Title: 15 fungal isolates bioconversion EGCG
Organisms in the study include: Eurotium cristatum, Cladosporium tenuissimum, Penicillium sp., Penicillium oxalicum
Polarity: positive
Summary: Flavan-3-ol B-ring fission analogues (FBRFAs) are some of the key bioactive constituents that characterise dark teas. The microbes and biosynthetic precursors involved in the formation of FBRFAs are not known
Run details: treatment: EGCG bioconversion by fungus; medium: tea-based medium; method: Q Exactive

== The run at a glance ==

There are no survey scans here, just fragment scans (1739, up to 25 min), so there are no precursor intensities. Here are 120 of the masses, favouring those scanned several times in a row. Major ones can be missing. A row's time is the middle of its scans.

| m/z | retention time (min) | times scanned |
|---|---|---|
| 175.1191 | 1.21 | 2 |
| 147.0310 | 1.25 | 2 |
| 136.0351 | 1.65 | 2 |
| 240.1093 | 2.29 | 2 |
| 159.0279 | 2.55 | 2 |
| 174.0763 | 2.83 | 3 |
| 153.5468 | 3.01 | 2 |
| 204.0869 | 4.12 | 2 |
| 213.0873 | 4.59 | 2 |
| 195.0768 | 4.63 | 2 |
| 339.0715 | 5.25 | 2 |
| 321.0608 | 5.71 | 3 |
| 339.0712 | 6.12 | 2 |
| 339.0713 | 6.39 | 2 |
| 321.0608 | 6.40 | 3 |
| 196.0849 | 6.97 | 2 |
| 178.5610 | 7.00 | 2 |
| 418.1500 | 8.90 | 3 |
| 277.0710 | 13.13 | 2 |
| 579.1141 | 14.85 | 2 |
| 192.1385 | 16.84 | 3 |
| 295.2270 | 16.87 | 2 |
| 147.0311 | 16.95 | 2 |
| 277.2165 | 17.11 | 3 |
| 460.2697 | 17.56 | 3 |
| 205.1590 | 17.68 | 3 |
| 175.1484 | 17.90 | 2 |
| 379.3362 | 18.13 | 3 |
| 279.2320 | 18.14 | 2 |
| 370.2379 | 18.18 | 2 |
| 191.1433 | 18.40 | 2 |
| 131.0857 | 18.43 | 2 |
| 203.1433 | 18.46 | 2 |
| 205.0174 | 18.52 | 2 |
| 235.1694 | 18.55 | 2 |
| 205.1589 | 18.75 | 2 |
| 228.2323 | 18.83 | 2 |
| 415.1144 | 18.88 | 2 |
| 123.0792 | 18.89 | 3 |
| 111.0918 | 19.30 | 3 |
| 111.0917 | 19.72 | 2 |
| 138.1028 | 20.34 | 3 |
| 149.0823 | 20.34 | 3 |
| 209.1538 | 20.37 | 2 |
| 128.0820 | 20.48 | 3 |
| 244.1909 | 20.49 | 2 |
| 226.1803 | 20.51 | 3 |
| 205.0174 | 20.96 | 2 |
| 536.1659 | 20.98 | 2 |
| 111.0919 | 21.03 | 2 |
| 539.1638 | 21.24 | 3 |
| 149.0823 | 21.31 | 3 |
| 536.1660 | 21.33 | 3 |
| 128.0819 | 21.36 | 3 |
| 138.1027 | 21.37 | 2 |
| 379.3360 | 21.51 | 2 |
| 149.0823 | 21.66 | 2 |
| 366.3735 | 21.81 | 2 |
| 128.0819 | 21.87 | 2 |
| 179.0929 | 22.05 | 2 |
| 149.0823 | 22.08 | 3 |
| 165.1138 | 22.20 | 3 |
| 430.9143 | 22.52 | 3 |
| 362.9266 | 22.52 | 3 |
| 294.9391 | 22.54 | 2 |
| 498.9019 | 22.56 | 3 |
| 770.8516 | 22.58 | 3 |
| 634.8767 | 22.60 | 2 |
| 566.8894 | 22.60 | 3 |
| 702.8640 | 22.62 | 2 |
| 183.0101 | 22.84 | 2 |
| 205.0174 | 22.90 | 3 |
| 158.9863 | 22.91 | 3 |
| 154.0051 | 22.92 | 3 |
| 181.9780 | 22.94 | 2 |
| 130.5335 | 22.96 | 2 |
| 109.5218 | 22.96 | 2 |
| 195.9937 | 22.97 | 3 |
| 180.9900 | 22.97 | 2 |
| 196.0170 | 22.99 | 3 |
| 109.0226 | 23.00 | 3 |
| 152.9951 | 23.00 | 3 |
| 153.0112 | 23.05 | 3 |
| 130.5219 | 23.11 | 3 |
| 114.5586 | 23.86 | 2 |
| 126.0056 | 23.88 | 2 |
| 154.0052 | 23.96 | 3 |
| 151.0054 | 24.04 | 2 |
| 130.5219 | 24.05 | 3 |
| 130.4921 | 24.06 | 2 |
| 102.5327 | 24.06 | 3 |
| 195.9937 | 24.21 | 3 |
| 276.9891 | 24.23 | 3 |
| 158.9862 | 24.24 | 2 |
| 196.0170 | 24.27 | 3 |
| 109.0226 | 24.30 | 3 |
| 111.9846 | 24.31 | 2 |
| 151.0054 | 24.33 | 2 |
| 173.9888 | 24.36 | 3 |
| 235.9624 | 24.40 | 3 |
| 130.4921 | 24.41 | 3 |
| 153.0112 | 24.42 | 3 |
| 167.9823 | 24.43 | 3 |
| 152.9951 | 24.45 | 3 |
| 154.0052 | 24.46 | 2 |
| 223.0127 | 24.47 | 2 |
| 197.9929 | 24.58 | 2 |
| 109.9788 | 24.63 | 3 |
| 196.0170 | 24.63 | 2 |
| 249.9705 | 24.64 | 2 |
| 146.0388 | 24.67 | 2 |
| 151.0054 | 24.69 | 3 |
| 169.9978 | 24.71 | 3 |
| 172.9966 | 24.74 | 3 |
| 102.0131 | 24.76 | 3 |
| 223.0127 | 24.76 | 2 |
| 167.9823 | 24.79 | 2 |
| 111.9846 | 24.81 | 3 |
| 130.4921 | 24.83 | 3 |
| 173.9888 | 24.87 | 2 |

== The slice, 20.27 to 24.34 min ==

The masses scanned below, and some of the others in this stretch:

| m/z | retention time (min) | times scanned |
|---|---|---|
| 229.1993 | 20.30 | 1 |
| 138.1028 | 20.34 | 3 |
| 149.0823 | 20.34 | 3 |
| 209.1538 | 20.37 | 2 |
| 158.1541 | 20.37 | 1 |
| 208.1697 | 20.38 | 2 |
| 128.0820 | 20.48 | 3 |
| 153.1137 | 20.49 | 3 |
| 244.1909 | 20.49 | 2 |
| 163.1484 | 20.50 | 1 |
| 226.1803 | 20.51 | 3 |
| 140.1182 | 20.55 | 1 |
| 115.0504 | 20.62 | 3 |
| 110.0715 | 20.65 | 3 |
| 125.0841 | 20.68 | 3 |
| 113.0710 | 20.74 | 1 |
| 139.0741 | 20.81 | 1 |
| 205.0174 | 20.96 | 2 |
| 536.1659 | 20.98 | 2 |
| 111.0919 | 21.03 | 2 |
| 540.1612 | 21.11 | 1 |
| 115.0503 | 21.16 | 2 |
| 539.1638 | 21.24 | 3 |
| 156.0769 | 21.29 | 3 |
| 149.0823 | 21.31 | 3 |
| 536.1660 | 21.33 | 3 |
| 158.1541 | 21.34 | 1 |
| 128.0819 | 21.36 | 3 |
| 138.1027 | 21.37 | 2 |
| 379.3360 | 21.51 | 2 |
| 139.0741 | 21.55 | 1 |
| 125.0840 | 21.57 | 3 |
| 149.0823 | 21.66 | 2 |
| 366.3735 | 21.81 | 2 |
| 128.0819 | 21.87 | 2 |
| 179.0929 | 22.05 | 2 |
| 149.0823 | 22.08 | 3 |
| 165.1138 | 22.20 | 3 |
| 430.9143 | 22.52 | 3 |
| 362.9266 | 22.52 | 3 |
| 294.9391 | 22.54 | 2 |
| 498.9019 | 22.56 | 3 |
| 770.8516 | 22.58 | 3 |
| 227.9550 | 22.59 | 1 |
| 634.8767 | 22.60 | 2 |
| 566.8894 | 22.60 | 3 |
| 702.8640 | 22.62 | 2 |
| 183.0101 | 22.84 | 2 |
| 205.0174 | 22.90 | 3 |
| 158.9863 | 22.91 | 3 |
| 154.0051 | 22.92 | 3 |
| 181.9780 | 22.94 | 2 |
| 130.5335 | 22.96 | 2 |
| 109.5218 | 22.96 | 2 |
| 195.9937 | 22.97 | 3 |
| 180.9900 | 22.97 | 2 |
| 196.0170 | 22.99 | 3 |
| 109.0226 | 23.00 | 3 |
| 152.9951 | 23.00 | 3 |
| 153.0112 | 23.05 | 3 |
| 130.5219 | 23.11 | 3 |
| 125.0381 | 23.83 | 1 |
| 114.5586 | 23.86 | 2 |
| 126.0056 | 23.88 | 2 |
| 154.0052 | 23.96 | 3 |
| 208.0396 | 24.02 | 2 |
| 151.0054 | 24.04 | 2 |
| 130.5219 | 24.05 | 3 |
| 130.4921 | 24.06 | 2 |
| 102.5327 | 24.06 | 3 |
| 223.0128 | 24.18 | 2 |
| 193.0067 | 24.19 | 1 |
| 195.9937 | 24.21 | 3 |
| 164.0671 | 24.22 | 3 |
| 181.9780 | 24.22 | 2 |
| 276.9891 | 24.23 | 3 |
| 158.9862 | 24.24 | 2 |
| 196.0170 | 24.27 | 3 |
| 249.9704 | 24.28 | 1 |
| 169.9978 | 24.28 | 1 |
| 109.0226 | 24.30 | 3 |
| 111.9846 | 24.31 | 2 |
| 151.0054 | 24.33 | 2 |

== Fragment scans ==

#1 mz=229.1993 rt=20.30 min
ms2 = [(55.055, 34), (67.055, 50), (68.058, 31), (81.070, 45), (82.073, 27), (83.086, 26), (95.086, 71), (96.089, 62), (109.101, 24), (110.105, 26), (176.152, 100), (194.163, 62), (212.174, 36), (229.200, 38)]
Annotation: Losses from the precursor: NH3 to 212.174, H2O + NH3 to 194.163. Low-mass fragments fit 83.086 C6H11+, 55.055 C4H7+.

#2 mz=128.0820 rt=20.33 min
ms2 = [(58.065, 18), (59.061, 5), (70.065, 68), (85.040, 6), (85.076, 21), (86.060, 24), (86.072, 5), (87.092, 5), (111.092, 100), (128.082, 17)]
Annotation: Best ion formula, uncertain: C5H10N3O+.
Assigned peaks: m/z 58.065 C3H8N+ loss of C2H2N2O; m/z 59.061 C2H7N2+ loss of C3H3NO; m/z 70.065 C4H8N+ loss of CH2N2O; m/z 85.040 C3H5N2O+ loss of C2H5N; m/z 85.076 C4H9N2+ loss of HNCO; m/z 86.060 C4H8NO+ loss of CH2N2; m/z 86.072 C3H8N3+ loss of C2H2O; m/z 128.082 C5H10N3O+ (precursor)

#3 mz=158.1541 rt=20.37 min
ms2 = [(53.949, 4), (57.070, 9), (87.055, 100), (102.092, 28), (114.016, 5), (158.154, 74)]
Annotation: Likely formula C9H19NO ([M+H]+, ion C9H20NO+).

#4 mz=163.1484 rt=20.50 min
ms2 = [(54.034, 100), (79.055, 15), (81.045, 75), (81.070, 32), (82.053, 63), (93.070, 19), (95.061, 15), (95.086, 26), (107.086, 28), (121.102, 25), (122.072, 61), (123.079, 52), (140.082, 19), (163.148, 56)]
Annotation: The ion is C12H19+. May be an in-source fragment. Some main peaks are unassigned, so the spectrum may be mixed.

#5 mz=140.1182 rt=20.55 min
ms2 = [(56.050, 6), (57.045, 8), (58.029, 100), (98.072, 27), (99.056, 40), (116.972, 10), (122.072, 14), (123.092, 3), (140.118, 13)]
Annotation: Best ion formula, uncertain: C7H14N3+. The call may need more than this one scan. Some main peaks are unassigned, so the spectrum may be mixed.

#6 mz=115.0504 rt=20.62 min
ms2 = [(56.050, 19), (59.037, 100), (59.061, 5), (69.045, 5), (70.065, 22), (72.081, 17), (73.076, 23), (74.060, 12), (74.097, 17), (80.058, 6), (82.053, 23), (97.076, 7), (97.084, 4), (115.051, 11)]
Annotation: Best ion formula, uncertain: C4H7N2O2+.
Assigned peaks: m/z 56.050 C3H6N+ loss of CHNO2; m/z 59.061 C2H7N2+ loss of C2O2; m/z 69.045 C3H5N2+ loss of CH2O2; m/z 115.051 C4H7N2O2+ (precursor)

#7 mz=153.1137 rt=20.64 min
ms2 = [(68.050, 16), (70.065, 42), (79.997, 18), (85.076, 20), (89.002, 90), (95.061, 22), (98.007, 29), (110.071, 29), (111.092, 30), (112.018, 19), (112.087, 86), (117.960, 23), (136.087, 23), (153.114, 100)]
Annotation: The ion is C7H13N4+.
Assigned peaks: m/z 68.050 C4H6N+ loss of C3H7N3; m/z 70.065 C4H8N+ loss of C3H5N3; m/z 85.076 C4H9N2+ loss of C3H4N2; m/z 95.061 C5H7N2+ loss of C2H6N2; m/z 110.071 C5H8N3+ loss of C2H5N; m/z 111.092 C6H11N2+ loss of CH2N2; m/z 112.087 C5H10N3+ loss of C2H3N; m/z 136.087 C7H10N3+ loss of NH3; m/z 153.114 C7H13N4+ (precursor)

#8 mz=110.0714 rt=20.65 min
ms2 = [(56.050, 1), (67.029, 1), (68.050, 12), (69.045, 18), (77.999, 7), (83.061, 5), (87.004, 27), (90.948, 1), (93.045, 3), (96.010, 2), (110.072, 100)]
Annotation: The ion is C5H8N3+.
Assigned peaks: m/z 56.050 C3H6N+ loss of C2H2N2; m/z 67.029 C3H3N2+ loss of C2H5N; m/z 68.050 C4H6N+ loss of CH2N2; m/z 69.045 C3H5N2+ loss of C2H3N; m/z 83.061 C4H7N2+ loss of HCN; m/z 93.045 C5H5N2+ loss of NH3; m/z 110.072 C5H8N3+ (precursor)

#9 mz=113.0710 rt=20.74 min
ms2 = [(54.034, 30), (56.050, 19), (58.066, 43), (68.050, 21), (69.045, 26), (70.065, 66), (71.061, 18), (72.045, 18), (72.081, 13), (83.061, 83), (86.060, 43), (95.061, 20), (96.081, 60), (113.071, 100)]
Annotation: Likely formula C5H8N2O ([M+H]+, ion C5H9N2O+).
Assigned peaks: m/z 54.034 C3H4N+ loss of C2H5NO; m/z 56.050 C3H6N+ loss of C2H3NO; m/z 58.066 C3H8N+ loss of C2HNO; m/z 68.050 C4H6N+ loss of CH3NO; m/z 69.045 C3H5N2+ loss of C2H4O; m/z 70.065 C4H8N+ loss of HNCO; m/z 71.061 C3H7N2+ loss of C2H2O; m/z 72.045 C3H6NO+ loss of C2H3N; m/z 83.061 C4H7N2+ loss of CH2O; m/z 86.060 C4H8NO+ loss of HCN; m/z 95.061 C5H7N2+ loss of H2O; m/z 113.071 C5H9N2O+ (precursor)

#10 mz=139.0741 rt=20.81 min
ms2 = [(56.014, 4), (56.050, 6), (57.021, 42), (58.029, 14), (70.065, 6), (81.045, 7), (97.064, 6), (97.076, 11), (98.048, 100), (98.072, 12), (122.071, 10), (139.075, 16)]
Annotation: Low-mass fragments fit 122.071 C6H8N3+, 98.072 C4H8N3+, 97.076 C5H9N2+, 81.045 C4H5N2+, 70.065 C4H8N+.

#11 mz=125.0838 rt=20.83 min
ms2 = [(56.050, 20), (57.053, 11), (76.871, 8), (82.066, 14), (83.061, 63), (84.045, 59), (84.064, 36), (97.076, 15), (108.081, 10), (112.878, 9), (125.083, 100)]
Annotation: Low-mass fragments fit 108.081 C7H10N+, 97.076 C5H9N2+, 84.045 C4H6NO+, 83.061 C4H7N2+, 82.066 C5H8N+, 56.050 C3H6N+.

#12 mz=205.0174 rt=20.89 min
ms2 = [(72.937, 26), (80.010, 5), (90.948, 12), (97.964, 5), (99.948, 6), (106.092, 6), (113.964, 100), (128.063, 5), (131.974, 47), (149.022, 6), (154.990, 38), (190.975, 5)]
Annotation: Reads as inorganic or metal-containing ion.

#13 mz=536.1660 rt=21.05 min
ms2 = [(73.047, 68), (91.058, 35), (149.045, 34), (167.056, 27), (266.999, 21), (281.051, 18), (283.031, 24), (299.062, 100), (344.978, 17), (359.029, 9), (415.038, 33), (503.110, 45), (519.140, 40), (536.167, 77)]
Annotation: Losses from the precursor: NH3 to 519.140. Low-mass fragments fit 149.045 C5H9O5+.

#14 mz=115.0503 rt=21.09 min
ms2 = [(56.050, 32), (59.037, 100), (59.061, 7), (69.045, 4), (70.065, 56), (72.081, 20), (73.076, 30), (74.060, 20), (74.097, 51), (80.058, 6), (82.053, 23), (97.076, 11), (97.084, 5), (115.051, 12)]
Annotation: Best ion formula, uncertain: C4H7N2O2+.

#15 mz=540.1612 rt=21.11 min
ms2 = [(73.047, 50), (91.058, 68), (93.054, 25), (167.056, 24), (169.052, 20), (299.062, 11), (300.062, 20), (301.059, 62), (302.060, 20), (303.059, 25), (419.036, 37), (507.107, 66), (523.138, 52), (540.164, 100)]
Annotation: Low-mass fragments fit 93.054 C3H9O3+.

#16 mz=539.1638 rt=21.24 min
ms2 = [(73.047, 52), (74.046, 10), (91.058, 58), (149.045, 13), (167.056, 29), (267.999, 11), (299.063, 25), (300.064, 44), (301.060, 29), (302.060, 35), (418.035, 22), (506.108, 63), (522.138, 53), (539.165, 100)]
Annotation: Losses from the precursor: NH3 to 522.138. Low-mass fragments fit 149.045 C5H9O5+.

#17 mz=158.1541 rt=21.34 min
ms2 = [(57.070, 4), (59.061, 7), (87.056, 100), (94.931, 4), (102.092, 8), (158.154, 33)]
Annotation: Best ion formula, uncertain: C9H20NO+. Some main peaks are unassigned, so the spectrum may be mixed.

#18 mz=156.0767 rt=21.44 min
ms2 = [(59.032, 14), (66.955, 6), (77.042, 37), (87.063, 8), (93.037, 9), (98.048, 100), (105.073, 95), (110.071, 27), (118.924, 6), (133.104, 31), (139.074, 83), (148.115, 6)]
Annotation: Best ion formula, uncertain: C6H10N3O2+. This ion alone may not settle the call.
Assigned peaks: m/z 110.071 C5H8N3+ loss of CH2O2; m/z 139.074 C6H9N3O+•

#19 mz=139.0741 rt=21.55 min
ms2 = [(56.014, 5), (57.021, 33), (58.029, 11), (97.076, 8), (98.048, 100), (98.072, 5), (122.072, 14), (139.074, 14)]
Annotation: Low-mass fragments fit 122.072 C6H8N3+, 98.072 C4H8N3+, 97.076 C5H9N2+.

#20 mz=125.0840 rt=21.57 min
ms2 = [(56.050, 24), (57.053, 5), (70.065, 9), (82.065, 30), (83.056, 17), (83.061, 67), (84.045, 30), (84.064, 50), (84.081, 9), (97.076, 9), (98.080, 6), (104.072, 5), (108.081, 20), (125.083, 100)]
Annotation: Low-mass fragments fit 108.081 C7H10N+, 97.076 C5H9N2+, 84.081 C5H10N+, 84.045 C4H6NO+, 83.061 C4H7N2+, 82.065 C5H8N+, 70.065 C4H8N+, 56.050 C3H6N+.

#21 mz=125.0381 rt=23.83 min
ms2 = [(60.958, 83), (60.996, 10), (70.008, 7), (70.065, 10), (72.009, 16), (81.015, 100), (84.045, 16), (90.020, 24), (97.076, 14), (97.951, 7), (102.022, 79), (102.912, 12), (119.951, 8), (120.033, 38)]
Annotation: Unknown.

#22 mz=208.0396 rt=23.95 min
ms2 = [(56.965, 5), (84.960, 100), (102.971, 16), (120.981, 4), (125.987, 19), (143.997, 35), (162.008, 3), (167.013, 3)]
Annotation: Reads as calcium adduct ion (CaC7H10N3O2+).

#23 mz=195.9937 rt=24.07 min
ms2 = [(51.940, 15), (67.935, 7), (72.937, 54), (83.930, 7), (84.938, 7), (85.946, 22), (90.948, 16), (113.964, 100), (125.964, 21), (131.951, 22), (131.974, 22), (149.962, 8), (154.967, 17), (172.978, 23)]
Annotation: Reads as inorganic or metal-containing ion.

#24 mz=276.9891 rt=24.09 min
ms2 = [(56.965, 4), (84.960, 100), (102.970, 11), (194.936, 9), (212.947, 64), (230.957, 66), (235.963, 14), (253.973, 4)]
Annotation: Reads as inorganic or metal-containing ion.

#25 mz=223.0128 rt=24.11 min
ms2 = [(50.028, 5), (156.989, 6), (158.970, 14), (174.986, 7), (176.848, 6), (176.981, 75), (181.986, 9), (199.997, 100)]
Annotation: Reads as metal adduct ion.

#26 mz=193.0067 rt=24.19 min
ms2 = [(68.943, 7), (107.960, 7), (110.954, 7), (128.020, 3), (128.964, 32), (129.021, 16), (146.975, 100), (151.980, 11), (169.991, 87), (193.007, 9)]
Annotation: Reads as inorganic or metal-containing ion.

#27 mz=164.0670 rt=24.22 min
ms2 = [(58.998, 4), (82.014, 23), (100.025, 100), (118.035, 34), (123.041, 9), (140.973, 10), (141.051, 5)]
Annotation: Reads as magnesium adduct ion (MgC6H10N3O+).

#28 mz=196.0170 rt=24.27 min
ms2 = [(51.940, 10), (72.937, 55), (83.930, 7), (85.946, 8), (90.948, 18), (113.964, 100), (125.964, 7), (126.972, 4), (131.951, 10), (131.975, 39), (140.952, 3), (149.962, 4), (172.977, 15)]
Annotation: Reads as inorganic or metal-containing ion.

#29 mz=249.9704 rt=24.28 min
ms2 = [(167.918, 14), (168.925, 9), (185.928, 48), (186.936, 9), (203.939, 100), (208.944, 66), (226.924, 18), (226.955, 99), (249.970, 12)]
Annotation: Reads as inorganic or metal-containing ion.

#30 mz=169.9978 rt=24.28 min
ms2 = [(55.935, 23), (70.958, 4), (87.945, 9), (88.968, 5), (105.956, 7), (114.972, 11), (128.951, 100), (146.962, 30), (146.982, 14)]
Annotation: Reads as inorganic or metal-containing ion.

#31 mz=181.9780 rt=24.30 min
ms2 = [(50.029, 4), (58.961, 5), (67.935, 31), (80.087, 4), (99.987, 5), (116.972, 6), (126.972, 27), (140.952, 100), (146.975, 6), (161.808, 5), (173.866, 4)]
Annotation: Reads as inorganic or metal-containing ion.

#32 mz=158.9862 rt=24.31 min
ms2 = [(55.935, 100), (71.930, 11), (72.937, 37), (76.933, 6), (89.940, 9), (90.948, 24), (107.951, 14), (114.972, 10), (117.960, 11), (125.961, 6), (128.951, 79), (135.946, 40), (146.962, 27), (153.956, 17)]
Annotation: Reads as inorganic or metal-containing ion.

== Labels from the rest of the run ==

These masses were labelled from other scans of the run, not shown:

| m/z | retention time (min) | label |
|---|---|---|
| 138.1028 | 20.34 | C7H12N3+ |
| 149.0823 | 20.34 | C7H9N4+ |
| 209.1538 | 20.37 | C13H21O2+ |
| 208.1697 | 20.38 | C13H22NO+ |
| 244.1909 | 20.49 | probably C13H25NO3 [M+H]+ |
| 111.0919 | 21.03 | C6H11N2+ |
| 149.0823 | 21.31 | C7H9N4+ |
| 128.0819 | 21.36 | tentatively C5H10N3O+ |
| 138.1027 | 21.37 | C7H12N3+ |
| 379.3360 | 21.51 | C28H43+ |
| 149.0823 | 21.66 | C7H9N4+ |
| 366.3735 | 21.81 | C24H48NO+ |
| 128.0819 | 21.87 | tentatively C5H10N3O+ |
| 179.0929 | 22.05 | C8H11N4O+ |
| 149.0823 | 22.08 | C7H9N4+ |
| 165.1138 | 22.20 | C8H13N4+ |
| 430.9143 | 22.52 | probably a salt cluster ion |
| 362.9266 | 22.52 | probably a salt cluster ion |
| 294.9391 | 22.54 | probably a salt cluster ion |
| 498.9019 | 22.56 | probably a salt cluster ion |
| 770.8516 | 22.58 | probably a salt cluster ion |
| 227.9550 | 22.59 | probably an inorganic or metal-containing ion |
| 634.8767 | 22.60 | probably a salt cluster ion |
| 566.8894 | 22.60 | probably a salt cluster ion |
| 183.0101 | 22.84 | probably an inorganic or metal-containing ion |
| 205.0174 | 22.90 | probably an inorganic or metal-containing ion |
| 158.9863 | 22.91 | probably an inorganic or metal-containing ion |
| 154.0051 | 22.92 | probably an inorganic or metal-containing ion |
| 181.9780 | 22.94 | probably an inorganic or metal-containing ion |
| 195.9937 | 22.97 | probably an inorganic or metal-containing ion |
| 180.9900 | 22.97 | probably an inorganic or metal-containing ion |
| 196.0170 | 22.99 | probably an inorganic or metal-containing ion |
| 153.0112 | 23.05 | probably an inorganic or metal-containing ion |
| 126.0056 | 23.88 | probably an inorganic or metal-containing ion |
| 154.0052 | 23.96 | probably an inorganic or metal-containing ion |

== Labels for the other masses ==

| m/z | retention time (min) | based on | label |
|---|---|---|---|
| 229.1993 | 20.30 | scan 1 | unknown |
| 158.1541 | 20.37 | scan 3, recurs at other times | probably C9H19NO [M+H]+ (perhaps background, or a peak's tail) |
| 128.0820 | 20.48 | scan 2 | tentatively C5H10N3O+ |
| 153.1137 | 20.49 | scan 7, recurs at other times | C7H13N4+ (perhaps background, or a peak's tail) |
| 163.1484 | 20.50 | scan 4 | probably C12H19+ (the spectrum may be mixed) |
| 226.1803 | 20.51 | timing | probably [M+H-H2O]+ of the molecule that gives 244.1909 (C13H25NO3) |
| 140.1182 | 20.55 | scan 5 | tentatively C7H14N3+ (the spectrum may be mixed) |
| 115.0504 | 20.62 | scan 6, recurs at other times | tentatively C4H7N2O2+ (perhaps background, or a peak's tail) |
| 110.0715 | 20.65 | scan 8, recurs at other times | C5H8N3+ (perhaps background, or a peak's tail) |
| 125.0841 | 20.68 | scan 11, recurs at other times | unknown (perhaps background, or a peak's tail) |
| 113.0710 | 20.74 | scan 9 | probably C5H8N2O [M+H]+ |
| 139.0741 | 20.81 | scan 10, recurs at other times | unknown (perhaps background, or a peak's tail) |
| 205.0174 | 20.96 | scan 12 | probably an inorganic or metal-containing ion |
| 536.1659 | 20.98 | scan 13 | unknown |
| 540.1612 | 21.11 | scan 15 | unknown |
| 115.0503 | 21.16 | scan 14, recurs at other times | tentatively C4H7N2O2+ (perhaps background, or a peak's tail) |
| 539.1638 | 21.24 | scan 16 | unknown |
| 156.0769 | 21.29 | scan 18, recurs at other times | tentatively C6H10N3O2+ (perhaps background, or a peak's tail) |
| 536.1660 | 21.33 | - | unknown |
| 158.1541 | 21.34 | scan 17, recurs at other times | tentatively C9H20NO+ (the spectrum may be mixed) (perhaps background, or a peak's tail) |
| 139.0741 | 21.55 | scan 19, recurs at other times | unknown (perhaps background, or a peak's tail) |
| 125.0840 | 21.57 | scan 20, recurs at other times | unknown (perhaps background, or a peak's tail) |
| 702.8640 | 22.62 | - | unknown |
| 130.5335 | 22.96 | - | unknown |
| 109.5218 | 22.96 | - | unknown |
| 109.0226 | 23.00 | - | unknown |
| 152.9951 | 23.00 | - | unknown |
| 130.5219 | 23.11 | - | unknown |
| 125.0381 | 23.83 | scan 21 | unknown |
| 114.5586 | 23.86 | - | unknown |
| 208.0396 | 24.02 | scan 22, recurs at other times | probably a calcium adduct ion (perhaps background, or a peak's tail) |
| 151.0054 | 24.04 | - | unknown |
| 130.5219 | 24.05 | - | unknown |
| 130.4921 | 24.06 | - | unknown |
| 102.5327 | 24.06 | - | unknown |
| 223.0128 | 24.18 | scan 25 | probably a metal adduct ion |
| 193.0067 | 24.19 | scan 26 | probably an inorganic or metal-containing ion |
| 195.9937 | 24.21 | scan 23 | probably an inorganic or metal-containing ion |
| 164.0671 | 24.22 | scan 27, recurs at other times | probably a magnesium adduct ion (perhaps background, or a peak's tail) |
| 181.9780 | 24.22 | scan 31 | probably an inorganic or metal-containing ion |
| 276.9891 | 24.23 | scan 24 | probably an inorganic or metal-containing ion |
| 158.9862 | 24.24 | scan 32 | probably an inorganic or metal-containing ion |
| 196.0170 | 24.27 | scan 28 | probably an inorganic or metal-containing ion |
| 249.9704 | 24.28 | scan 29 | probably an inorganic or metal-containing ion |
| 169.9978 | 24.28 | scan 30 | probably an inorganic or metal-containing ion |
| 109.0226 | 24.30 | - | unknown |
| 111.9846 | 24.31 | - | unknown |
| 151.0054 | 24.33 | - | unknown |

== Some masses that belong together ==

- At 20.49 min, 2 masses probably come from one molecule, C13H25NO3: 244.1909 [M+H]+ and 226.1803 [M+H-H2O]+.